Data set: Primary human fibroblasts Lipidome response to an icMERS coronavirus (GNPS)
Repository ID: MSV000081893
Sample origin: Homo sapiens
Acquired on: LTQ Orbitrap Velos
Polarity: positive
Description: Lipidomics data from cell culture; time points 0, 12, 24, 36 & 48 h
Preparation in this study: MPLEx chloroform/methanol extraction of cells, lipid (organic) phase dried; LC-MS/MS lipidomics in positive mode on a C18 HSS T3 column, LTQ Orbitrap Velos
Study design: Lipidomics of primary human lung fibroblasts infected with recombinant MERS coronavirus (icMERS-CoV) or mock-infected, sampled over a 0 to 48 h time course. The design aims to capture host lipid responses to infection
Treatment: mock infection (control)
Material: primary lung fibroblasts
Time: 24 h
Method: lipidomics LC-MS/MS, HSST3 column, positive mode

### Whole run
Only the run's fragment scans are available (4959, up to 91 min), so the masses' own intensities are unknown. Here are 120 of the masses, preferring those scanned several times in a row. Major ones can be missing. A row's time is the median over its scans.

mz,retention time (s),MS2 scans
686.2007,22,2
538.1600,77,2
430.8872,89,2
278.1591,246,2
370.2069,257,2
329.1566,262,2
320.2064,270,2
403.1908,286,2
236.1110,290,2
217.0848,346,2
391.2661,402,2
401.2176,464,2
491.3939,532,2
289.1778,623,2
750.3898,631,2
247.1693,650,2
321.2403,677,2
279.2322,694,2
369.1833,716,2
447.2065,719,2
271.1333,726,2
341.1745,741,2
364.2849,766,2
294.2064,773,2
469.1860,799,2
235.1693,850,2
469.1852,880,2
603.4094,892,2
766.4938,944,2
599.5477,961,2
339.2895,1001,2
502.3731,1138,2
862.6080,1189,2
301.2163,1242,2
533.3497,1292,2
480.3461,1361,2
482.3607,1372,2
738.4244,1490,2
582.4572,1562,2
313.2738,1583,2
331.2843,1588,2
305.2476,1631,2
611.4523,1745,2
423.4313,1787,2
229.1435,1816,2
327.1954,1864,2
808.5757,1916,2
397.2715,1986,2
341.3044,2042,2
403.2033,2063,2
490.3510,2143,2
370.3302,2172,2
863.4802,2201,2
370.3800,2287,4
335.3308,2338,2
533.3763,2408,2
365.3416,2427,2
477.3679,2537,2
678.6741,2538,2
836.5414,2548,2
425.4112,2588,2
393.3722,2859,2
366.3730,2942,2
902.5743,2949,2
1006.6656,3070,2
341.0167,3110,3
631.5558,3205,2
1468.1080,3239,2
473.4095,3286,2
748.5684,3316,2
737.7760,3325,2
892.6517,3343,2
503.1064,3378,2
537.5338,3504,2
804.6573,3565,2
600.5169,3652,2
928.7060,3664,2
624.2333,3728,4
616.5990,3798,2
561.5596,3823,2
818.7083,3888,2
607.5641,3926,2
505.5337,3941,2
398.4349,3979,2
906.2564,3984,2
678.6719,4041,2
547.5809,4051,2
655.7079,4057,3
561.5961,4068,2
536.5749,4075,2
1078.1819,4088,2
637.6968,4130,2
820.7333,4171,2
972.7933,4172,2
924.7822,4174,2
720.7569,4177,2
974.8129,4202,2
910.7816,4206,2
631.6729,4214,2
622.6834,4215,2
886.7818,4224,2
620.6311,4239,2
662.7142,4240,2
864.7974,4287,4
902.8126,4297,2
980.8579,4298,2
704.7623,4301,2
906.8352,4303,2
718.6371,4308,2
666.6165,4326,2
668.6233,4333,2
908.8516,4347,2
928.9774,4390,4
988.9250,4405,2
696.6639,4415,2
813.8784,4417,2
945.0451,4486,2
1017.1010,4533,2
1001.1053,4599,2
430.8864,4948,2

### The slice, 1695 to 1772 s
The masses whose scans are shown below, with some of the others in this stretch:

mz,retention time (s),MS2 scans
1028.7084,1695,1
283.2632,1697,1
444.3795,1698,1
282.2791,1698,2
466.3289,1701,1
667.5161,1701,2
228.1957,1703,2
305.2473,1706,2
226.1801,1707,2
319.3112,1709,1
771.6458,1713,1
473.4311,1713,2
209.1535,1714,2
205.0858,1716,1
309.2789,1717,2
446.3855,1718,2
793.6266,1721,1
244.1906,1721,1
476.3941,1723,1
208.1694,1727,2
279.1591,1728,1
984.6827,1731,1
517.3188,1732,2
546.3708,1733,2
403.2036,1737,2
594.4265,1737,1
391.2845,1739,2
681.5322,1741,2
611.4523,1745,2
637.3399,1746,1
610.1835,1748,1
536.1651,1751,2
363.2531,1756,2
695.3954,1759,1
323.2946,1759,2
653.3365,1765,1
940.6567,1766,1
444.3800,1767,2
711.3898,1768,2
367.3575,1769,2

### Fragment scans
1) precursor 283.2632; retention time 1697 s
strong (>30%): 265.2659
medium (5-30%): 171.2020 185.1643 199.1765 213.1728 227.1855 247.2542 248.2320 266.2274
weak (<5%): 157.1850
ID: Tentative composition C18H35O2+. A better scan would help confirm this. Much of the strong signal is not assigned to this ion.

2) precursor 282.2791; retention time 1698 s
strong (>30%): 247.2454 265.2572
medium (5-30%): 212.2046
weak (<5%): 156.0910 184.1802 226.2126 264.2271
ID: Composition C18H36NO+; not identified further. A better scan would help confirm this. Much of the strong signal is not assigned to this ion.

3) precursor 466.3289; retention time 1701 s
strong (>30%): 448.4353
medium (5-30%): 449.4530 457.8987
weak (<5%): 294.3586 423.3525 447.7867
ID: Composition C23H49NO6P+; not identified further. A better scan would help confirm this. Much of the strong signal is not assigned to this ion.

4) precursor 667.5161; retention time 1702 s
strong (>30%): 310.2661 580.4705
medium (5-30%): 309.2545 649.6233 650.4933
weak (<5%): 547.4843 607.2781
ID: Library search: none. Tentative formulas, best first: C45H67N2O2+, score 0.20; C40H67N4O4+, score 0.12.

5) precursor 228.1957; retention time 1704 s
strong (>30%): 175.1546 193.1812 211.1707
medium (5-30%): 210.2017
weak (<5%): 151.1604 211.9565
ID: Composition C13H26NO2+; not identified further. A better scan would help confirm this.
Fragment ions:
211.1707 = C13H23O2+ loss of NH3

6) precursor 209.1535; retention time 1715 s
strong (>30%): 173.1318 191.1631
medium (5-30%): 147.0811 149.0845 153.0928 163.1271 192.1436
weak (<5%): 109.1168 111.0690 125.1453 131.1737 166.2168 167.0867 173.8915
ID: Composition C13H21O2+; not identified further. A better scan would help confirm this. Much of the strong signal is not assigned to this ion.

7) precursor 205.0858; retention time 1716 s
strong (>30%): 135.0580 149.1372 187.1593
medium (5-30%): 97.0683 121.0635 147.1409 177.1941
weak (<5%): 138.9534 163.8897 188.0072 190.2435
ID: Composition C12H13O3+; not identified further. A better scan would help confirm this. Much of the strong signal is not assigned to this ion.

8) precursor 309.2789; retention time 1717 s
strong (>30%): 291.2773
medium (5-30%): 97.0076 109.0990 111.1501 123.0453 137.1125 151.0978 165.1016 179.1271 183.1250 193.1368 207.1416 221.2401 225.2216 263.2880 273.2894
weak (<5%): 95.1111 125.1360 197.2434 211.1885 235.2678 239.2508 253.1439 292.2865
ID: Composition C20H37O2+; not identified further. A better scan would help confirm this. Much of the strong signal is not assigned to this ion.

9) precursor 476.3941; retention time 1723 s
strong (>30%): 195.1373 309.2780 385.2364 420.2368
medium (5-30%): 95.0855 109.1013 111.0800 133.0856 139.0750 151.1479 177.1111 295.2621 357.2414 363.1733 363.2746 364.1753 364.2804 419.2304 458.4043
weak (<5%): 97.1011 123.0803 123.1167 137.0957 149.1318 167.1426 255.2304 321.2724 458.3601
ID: Likely formula C26H50O6 ([M+NH4]+, ion C26H54NO6+).

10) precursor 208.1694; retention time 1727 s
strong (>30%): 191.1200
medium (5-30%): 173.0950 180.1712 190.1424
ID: Composition C13H22NO+; not identified further. A better scan would help confirm this. Much of the strong signal is not assigned to this ion.

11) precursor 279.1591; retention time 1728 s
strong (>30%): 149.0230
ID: Tentatively Dibutyl phthalate, CCCCOC(=O)c1ccccc1C(=O)OCCCC or a related isomer (C16H22O4, [M+H]+). Class: Benzene and substituted derivatives.
Fragment ions:
149.0230 = C8H5O3+

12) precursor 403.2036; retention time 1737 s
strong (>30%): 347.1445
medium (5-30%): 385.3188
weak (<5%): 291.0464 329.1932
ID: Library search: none. Tentative formulas, best first: C22H31N2O3S+, score 0.09. Losses from the precursor: C4H8 to 347.1445.

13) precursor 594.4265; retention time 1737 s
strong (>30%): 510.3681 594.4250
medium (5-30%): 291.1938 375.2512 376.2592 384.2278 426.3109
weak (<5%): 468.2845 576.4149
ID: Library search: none. Tentative formulas, best first: C34H61NO5P+, score 0.38.

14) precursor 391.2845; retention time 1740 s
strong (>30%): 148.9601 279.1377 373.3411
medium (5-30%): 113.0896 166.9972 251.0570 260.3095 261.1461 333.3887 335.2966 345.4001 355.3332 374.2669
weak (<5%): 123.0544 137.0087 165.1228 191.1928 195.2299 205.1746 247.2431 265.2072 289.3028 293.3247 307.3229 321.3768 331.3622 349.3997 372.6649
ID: Tentative composition C24H39O4+. A better scan would help confirm this. Much of the strong signal is not assigned to this ion.

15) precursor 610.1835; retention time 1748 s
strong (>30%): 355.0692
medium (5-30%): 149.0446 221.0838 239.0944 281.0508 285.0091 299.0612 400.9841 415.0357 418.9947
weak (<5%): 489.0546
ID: Likely siloxane background ion.

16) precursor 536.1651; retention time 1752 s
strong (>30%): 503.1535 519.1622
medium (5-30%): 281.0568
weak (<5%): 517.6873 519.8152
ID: Likely siloxane background ion. A better scan would help confirm this.

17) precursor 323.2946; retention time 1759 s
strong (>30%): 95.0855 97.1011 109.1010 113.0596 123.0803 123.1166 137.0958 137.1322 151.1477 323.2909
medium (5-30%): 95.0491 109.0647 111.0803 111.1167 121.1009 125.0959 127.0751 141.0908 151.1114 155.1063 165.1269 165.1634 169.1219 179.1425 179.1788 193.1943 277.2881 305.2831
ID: Likely formula C21H38O2 ([M+H]+, ion C21H39O2+).
Fragment ions:
323.2909 = precursor
305.2831 = C21H37O+ loss of H2O
277.2881 = C20H37+ loss of CH2O2
193.1943 = C14H25+
179.1788 = C13H23+
179.1425 = C12H19O+
169.1219 = C10H17O2+
165.1634 = C12H21+
165.1269 = C11H17O+
155.1063 = C9H15O2+
151.1477 = C11H19+
151.1114 = C10H15O+
141.0908 = C8H13O2+
137.1322 = C10H17+
137.0958 = C9H13O+
127.0751 = C7H11O2+
125.0959 = C8H13O+
123.1166 = C9H15+
123.0803 = C8H11O+
121.1009 = C9H13+
113.0596 = C6H9O2+
111.1167 = C8H15+
111.0803 = C7H11O+
109.1010 = C8H13+
109.0647 = C7H9O+
97.1011 = C7H13+
95.0855 = C7H11+
95.0491 = C6H7O+

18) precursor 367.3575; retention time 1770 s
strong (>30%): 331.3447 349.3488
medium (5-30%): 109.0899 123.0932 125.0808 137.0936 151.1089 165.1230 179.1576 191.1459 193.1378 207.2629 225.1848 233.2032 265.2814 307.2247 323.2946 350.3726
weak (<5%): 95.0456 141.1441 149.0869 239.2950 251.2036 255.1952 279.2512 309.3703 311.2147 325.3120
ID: Tentative composition C24H47O2+.
Fragment ions:
349.3488 = C24H45O+ loss of H2O
323.2946 = C21H39O2+ loss of C3H8
225.1848 = C14H25O2+

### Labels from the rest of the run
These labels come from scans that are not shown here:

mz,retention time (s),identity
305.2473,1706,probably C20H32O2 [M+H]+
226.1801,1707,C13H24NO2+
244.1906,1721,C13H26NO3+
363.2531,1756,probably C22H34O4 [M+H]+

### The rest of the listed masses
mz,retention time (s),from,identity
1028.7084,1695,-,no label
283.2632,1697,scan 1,tentatively C18H35O2+ (the spectrum may be mixed)
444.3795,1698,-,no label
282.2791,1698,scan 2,probably C18H36NO+ (the spectrum may be mixed)
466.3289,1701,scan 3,probably C23H49NO6P+ (the spectrum may be mixed)
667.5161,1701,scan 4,no label
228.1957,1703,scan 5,probably C13H26NO2+
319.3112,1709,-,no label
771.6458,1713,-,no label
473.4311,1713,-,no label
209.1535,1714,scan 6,probably C13H21O2+ (the spectrum may be mixed)
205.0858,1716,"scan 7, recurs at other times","probably C12H13O3+ (the spectrum may be mixed) (perhaps background, or a peak's tail)"
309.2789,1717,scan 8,probably C20H37O2+ (the spectrum may be mixed)
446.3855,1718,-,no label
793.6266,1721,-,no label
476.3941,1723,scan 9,probably C26H50O6 [M+NH4]+
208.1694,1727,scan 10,probably C13H22NO+ (the spectrum may be mixed)
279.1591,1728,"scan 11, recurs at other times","tentatively Dibutyl phthalate or an isomer, C16H22O4 [M+H]+, usually a lab contaminant (perhaps background, or a peak's tail)"
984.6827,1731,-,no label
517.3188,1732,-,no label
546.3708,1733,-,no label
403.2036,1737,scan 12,no label
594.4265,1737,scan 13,no label
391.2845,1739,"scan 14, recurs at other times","tentatively C24H39O4+ (the spectrum may be mixed) (perhaps background, or a peak's tail)"
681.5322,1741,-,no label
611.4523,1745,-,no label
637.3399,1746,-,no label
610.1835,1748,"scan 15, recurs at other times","probably a siloxane background ion (perhaps background, or a peak's tail)"
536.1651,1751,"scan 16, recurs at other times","probably a siloxane background ion (perhaps background, or a peak's tail)"
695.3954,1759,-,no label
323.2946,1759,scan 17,probably C21H38O2 [M+H]+
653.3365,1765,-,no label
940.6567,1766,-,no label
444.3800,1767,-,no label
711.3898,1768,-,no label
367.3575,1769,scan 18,tentatively C24H47O2+